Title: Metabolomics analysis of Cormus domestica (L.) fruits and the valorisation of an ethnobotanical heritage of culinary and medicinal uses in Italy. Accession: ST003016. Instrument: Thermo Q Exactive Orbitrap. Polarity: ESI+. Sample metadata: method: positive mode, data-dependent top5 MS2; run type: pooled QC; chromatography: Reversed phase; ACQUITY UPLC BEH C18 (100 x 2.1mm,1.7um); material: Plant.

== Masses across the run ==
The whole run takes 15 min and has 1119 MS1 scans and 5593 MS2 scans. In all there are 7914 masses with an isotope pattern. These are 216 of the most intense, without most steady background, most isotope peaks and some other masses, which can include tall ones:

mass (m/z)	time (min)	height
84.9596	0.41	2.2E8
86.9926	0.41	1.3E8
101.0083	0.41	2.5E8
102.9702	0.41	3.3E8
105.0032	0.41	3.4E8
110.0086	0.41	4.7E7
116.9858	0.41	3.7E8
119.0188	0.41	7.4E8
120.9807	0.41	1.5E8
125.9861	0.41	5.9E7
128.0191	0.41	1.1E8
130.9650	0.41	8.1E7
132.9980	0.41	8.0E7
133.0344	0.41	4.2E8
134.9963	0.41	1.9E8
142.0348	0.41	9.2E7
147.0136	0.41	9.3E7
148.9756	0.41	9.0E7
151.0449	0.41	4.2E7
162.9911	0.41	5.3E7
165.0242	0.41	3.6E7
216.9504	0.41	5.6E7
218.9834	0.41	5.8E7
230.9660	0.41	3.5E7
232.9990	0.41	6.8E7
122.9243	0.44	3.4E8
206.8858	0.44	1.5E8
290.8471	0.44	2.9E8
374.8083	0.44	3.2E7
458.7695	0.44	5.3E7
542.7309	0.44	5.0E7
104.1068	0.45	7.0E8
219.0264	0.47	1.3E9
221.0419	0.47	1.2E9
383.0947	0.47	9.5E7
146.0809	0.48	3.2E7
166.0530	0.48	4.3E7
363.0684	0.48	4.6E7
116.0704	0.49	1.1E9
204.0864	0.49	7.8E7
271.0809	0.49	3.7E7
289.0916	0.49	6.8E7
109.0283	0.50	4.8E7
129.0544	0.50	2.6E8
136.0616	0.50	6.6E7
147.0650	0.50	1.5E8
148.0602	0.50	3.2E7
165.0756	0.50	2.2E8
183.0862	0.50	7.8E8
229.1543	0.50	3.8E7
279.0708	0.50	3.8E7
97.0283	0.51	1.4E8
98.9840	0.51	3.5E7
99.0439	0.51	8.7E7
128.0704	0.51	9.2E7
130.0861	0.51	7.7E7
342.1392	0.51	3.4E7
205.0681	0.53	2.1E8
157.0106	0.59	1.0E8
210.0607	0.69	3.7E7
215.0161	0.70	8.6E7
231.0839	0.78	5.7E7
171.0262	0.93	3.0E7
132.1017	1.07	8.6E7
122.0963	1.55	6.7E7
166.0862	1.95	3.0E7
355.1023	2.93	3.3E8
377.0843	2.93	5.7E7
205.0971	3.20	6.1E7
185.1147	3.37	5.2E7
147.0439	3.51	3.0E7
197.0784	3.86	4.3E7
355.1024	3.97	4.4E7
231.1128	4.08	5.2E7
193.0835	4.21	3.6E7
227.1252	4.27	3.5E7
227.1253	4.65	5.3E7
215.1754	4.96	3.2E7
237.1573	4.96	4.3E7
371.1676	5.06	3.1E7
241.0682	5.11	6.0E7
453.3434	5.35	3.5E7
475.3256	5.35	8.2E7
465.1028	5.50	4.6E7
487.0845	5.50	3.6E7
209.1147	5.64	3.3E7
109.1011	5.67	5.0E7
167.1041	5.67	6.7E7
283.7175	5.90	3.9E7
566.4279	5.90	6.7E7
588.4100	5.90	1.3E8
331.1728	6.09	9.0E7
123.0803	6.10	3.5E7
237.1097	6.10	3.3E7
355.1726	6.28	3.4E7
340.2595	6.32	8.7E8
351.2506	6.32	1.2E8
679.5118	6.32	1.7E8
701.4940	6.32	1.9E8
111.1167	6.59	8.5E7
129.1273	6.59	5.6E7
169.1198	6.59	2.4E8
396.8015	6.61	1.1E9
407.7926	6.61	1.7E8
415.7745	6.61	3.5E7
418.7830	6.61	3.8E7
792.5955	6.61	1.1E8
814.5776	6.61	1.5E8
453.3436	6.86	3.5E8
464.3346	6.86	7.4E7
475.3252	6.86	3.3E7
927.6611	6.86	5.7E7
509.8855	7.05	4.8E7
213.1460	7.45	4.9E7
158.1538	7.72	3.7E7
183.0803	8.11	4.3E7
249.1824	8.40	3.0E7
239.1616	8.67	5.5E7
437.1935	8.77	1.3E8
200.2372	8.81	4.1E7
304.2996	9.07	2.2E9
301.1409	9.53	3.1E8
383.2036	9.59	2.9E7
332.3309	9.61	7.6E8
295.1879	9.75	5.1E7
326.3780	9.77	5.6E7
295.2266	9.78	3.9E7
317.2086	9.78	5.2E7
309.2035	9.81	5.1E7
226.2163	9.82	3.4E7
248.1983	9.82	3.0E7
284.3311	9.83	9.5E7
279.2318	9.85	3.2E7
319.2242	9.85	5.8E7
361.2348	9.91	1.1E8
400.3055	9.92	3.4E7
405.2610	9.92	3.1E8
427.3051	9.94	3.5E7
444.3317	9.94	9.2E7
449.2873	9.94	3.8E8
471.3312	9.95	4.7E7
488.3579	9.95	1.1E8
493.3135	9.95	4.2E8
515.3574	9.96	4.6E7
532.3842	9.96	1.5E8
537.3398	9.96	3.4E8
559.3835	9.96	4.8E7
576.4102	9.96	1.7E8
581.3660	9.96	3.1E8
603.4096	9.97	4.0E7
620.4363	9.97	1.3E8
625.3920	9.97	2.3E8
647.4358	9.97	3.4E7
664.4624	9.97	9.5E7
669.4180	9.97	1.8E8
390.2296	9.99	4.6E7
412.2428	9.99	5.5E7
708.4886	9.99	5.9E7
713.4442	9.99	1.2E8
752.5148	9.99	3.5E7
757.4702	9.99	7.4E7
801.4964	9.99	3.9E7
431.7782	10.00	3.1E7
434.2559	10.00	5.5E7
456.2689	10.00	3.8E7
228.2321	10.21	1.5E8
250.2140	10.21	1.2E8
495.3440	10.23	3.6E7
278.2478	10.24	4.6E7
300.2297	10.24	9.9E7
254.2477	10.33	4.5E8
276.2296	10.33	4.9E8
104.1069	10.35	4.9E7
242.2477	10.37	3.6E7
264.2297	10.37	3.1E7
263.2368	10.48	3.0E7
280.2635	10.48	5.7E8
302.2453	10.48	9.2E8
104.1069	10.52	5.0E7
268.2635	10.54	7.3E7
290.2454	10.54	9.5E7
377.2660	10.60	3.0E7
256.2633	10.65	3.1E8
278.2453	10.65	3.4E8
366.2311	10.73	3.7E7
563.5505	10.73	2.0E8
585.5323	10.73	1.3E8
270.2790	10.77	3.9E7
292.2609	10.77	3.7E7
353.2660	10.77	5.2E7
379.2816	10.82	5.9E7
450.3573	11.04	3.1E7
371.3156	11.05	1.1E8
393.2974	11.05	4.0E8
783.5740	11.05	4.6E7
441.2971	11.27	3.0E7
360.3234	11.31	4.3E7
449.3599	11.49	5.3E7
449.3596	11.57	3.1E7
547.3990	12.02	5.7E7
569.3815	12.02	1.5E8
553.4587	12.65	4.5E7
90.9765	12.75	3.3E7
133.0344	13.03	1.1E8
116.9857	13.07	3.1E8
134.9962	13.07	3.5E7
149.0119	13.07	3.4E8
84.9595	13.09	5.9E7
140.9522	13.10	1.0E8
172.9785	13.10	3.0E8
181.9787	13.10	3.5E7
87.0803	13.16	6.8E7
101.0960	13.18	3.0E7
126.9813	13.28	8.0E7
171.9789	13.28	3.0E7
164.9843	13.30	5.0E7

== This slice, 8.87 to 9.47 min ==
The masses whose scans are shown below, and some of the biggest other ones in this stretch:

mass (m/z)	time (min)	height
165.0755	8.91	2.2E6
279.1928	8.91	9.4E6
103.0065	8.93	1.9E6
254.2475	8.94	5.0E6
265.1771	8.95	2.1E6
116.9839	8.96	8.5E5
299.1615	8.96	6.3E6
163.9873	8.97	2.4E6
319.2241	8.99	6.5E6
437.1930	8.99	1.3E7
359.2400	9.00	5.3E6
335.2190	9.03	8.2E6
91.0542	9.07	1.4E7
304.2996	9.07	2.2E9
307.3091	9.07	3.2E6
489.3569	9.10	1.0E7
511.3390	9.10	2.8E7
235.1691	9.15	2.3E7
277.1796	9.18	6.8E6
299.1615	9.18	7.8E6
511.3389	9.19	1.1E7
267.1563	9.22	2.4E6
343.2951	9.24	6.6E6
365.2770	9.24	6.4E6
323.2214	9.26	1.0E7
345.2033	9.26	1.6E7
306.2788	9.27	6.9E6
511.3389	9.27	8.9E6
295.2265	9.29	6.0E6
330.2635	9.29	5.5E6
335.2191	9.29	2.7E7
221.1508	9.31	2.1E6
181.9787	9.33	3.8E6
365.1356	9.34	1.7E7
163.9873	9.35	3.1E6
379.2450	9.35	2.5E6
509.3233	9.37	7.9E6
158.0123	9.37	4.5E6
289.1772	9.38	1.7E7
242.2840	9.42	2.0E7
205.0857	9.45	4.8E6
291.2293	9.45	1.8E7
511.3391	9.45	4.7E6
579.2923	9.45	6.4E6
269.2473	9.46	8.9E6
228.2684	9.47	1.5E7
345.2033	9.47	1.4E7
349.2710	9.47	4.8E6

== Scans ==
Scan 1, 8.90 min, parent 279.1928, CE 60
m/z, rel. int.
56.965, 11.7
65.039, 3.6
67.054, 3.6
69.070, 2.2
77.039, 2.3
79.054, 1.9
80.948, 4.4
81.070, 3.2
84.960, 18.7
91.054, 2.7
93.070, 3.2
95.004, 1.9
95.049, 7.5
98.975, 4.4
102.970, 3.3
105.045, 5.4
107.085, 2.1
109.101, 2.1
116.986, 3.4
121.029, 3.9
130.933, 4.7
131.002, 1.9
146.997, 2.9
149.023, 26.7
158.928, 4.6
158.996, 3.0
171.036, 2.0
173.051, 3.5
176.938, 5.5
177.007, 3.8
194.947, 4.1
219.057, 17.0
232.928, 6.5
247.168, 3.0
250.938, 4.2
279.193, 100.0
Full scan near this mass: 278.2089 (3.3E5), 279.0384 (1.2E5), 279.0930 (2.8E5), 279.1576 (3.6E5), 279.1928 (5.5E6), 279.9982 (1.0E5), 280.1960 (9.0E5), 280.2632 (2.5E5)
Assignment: Mass differences fit CH4O to 247.168. Small ions: 109.101 C8H13+, 81.070 C6H9+, 79.054 C6H7+, 77.039 C6H5+, 69.070 C5H9+, 67.054 C5H7+, 65.039 C5H5+.

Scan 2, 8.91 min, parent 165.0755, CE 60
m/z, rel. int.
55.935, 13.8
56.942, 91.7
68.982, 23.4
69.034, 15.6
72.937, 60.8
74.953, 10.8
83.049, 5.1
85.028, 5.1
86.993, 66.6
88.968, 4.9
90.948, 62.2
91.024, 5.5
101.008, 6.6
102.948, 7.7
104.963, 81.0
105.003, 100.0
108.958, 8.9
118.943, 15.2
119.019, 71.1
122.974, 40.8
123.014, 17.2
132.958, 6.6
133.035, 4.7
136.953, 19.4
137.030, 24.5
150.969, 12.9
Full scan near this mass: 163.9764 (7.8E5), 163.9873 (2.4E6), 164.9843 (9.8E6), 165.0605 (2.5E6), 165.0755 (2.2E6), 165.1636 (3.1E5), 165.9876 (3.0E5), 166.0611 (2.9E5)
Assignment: Likely formula C6H12O5 ([M+H]+, ion C6H13O5+). Much of the strong signal is not assigned to this ion. The spectrum may be mixed.

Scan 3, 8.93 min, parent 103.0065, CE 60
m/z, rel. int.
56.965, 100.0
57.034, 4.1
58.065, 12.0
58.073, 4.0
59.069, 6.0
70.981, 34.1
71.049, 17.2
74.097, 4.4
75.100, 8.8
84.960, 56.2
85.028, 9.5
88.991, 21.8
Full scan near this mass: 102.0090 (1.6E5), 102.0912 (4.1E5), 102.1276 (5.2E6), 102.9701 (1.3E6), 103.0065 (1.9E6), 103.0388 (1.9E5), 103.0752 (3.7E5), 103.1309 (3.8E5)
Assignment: Likely inorganic or metal-containing ion. The spectrum may be mixed.

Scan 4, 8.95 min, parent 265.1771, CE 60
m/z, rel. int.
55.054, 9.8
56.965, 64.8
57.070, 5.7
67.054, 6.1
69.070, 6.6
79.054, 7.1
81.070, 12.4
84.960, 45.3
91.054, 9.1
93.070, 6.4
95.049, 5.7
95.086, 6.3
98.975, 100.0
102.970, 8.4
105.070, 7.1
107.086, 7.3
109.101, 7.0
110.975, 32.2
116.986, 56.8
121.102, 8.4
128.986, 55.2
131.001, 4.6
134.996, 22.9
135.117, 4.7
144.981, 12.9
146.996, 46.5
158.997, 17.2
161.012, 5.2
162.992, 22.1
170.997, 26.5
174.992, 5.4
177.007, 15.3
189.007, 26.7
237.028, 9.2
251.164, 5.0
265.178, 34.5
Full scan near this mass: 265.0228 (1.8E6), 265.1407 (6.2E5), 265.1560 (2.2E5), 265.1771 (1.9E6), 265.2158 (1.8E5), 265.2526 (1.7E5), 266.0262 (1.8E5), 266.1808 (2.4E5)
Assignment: Small ions: 109.101 C8H13+, 95.086 C7H11+, 81.070 C6H9+, 69.070 C5H9+, 67.054 C5H7+, 57.070 C4H9+, 55.054 C4H7+. The spectrum may be mixed.

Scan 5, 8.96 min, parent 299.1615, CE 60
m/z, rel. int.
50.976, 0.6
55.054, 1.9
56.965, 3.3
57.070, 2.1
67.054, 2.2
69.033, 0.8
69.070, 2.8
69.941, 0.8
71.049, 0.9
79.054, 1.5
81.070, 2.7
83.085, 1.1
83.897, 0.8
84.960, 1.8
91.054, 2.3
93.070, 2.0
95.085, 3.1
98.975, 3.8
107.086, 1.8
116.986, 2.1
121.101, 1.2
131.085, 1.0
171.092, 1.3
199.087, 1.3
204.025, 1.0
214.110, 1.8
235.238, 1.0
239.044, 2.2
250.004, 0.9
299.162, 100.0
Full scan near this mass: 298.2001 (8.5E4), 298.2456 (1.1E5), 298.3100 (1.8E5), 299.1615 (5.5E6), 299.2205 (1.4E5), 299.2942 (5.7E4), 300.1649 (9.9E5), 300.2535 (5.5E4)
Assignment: Ion formula C17H24NaO3+; adduct and structure open. This ion alone may not settle the call.
Fragment ions:
- 55.054: C4H7+
- 57.070: C4H9+
- 67.054: C5H7+
- 69.033: C4H5O+
- 69.070: C5H9+
- 71.049: C4H7O+
- 79.054: C6H7+
- 81.070: C6H9+
- 83.085: C6H11+
- 91.054: C7H7+
- 93.070: C7H9+
- 95.085: C7H11+
- 107.086: C8H11+
- 121.101: C9H13+
- 131.085: C10H11+
- 299.162: precursor

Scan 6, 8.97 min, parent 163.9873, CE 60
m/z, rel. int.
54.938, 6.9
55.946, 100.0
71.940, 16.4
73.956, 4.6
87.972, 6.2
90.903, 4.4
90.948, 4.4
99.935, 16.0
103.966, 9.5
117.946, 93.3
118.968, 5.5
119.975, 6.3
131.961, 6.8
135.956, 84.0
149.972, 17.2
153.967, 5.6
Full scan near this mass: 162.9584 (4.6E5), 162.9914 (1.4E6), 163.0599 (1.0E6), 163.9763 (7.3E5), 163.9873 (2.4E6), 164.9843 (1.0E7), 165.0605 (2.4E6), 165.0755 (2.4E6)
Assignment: Likely inorganic or metal-containing ion.

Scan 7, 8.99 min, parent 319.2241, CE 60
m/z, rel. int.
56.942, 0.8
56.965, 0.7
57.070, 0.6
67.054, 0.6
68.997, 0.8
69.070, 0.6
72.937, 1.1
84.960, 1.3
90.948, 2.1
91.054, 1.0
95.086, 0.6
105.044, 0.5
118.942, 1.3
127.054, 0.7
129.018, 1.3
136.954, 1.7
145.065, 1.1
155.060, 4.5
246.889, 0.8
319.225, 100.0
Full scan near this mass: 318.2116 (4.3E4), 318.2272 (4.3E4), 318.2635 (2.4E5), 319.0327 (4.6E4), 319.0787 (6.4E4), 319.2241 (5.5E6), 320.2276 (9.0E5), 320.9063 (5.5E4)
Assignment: Ion formula C18H32NaO3+; adduct and structure open. This ion alone may not settle the call.

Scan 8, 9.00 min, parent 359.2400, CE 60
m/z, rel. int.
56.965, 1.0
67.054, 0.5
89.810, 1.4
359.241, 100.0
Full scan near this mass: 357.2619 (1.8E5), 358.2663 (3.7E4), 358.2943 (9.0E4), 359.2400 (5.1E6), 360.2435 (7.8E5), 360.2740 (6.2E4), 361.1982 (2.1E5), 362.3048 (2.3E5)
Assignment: Ion formula C17H36NaO6+; adduct and structure open. This ion alone may not settle the call.

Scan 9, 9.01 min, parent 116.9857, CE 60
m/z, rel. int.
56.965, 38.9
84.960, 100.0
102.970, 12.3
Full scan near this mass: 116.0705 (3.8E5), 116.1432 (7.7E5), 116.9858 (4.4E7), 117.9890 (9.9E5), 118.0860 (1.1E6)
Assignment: Likely inorganic or metal-containing ion.

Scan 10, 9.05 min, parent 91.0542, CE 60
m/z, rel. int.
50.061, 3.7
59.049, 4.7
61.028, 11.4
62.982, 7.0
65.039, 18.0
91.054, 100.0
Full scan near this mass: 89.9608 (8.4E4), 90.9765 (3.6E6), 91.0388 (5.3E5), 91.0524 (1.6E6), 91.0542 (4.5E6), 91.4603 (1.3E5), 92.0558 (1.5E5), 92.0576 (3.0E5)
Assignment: Tentative composition C7H7+. Possibly formed in the source. The spectrum may be mixed.

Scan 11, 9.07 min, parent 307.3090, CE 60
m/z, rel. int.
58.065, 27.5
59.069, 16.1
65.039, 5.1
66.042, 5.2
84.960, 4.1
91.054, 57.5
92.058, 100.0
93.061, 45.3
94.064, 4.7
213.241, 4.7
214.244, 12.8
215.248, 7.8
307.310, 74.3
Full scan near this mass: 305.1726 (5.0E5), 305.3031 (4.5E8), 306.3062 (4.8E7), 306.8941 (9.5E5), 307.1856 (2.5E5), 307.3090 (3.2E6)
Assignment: Small ions: 91.054 C7H7+, 65.039 C5H5+, 58.065 C3H8N+.

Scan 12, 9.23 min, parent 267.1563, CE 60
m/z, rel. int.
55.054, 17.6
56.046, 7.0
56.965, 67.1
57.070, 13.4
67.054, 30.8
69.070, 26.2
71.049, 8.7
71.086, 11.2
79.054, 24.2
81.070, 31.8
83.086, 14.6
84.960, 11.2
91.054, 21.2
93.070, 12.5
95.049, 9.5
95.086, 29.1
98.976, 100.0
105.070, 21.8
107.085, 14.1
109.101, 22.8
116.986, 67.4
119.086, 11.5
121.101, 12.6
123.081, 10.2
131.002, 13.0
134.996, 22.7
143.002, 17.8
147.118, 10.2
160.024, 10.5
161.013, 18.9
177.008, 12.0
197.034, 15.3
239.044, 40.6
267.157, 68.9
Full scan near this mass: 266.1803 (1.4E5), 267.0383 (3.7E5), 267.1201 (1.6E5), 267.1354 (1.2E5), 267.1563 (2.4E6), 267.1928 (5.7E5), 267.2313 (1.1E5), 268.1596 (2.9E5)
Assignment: Tentative composition C13H24NaO4+.

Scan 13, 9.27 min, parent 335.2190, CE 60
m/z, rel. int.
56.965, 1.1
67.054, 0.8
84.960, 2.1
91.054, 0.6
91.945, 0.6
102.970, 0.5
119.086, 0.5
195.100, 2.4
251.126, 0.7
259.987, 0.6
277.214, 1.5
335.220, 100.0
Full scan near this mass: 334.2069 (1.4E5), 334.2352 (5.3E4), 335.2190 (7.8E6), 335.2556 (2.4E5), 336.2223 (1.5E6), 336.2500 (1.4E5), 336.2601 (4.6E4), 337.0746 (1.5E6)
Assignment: Tentative composition C18H32NaO4+. This scan alone may not settle the call.
Fragment ions:
- 67.054: C5H7+
- 91.054: C7H7+
- 119.086: C9H11+
- 195.100: C9H16NaO3+
- 251.126: C12H20NaO4+ (C6H12 lost)
- 277.214: C16H30NaO2+ (C2H2O2 lost)
- 335.220: precursor

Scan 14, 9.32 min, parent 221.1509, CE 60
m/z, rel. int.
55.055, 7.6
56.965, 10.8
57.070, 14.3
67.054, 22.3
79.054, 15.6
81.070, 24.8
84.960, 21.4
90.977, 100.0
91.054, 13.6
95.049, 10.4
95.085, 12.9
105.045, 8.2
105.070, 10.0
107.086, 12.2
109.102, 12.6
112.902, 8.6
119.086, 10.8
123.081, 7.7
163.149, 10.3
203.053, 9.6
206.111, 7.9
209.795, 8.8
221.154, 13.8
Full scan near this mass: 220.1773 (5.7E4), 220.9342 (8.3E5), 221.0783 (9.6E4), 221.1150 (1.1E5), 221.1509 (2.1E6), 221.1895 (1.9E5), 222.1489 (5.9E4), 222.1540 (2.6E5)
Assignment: Small ions: 109.102 C8H13+, 95.085 C7H11+, 81.070 C6H9+, 67.054 C5H7+, 57.070 C4H9+, 55.055 C4H7+.

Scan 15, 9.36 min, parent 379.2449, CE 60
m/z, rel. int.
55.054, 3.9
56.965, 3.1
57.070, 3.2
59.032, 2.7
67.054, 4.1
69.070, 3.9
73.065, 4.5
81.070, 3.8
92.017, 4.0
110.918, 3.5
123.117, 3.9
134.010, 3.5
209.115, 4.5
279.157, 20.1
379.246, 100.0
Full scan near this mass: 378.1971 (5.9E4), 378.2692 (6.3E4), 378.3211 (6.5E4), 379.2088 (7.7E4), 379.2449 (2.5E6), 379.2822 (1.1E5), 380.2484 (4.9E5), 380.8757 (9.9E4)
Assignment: Small ions: 123.117 C9H15+, 73.065 C4H9O+, 69.070 C5H9+, 67.054 C5H7+, 57.070 C4H9+, 55.054 C4H7+. Ranked ion formulas (unconfirmed): C20H36NaO5+, score 0.12.

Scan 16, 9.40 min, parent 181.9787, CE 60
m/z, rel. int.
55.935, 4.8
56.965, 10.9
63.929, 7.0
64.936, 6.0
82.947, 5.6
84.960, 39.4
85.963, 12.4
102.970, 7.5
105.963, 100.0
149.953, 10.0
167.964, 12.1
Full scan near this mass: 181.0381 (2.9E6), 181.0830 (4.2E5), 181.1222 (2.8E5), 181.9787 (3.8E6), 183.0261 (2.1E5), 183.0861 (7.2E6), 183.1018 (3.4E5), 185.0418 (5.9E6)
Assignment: Likely inorganic or metal-containing ion.

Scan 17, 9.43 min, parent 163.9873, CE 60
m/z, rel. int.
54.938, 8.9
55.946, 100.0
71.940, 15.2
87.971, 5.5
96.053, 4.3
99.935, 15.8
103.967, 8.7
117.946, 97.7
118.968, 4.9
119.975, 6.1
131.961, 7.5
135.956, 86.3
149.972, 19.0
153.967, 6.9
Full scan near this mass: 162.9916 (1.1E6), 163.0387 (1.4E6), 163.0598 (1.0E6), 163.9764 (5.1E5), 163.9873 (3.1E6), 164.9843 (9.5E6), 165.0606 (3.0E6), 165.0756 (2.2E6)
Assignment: Likely inorganic or metal-containing ion.

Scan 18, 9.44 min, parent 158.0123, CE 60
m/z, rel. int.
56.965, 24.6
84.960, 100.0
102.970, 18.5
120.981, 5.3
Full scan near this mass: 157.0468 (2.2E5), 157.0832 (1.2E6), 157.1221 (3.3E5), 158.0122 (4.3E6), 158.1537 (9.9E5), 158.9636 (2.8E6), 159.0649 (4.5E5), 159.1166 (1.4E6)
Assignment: Likely inorganic or metal-containing ion.

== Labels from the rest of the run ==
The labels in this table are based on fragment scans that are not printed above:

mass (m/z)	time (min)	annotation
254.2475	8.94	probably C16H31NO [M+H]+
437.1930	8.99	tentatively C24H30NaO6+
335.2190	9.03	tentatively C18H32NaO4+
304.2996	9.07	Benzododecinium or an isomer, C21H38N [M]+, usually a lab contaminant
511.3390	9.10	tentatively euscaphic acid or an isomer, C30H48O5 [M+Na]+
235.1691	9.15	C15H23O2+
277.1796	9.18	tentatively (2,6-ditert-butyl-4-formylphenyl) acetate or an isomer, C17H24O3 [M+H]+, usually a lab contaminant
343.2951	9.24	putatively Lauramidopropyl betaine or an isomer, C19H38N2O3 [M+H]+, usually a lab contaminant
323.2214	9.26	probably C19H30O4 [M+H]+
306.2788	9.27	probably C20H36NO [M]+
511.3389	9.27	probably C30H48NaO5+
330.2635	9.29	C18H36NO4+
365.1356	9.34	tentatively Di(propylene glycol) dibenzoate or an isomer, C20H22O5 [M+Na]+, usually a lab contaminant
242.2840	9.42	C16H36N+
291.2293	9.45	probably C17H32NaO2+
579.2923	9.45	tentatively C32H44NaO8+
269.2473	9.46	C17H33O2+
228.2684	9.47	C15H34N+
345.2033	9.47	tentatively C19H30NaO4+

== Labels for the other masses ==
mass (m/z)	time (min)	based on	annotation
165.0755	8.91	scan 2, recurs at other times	probably C6H12O5 [M+H]+ (the spectrum may be mixed) (perhaps background, or a peak's tail)
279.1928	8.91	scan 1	unknown
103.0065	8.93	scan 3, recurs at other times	probably an inorganic or metal-containing ion (perhaps background, or a peak's tail)
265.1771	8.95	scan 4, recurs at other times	unknown (perhaps background, or a peak's tail)
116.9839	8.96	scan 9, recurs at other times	probably an inorganic or metal-containing ion (perhaps background, or a peak's tail)
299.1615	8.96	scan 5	probably C17H24NaO3+
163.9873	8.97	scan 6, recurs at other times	probably an inorganic or metal-containing ion (perhaps background, or a peak's tail)
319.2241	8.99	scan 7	probably C18H32NaO3+
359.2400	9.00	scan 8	probably C17H36NaO6+
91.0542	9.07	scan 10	tentatively C7H7+ (the spectrum may be mixed)
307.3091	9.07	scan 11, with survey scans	probably an isotope peak of 304.2996
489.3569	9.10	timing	probably [M+H]+ of the molecule that gives 511.3390 (tentatively euscaphic acid or an isomer)
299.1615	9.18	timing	probably [M+Na]+ of the molecule that gives 277.1796 (tentatively (2,6-ditert-butyl-4-formylphenyl) acetate or an isomer), usually a lab contaminant
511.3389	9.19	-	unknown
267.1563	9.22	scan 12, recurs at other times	tentatively C13H24NaO4+ (perhaps background, or a peak's tail)
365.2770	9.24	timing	probably [M+Na]+ of the molecule that gives 343.2951 (putatively Lauramidopropyl betaine or an isomer), usually a lab contaminant
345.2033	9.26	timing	probably [M+Na]+ of the molecule that gives 323.2214 (C19H30O4)
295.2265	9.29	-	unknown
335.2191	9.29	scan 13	tentatively C18H32NaO4+
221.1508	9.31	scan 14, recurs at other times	unknown (perhaps background, or a peak's tail)
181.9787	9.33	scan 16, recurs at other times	probably an inorganic or metal-containing ion (perhaps background, or a peak's tail)
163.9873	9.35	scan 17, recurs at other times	probably an inorganic or metal-containing ion (perhaps background, or a peak's tail)
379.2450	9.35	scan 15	unknown
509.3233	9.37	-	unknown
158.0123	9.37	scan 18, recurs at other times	probably an inorganic or metal-containing ion (perhaps background, or a peak's tail)
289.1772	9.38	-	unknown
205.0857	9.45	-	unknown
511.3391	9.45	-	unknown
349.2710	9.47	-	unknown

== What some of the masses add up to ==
- At 9.10 min, 2 masses probably come from one molecule, tentatively euscaphic acid or an isomer (C30H48O5): 511.3390 [M+Na]+ and 489.3569 [M+H]+.
- At 9.18 min, 2 masses probably come from one molecule, tentatively (2,6-ditert-butyl-4-formylphenyl) acetate or an isomer (C17H24O3), usually a lab contaminant: 277.1796 [M+H]+ and 299.1615 [M+Na]+.
- At 9.24 min, 2 masses probably come from one molecule, putatively Lauramidopropyl betaine or an isomer (C19H38N2O3), usually a lab contaminant: 343.2951 [M+H]+ and 365.2770 [M+Na]+.
- At 9.26 min, 2 masses probably come from one molecule, C19H30O4: 323.2214 [M+H]+ and 345.2033 [M+Na]+.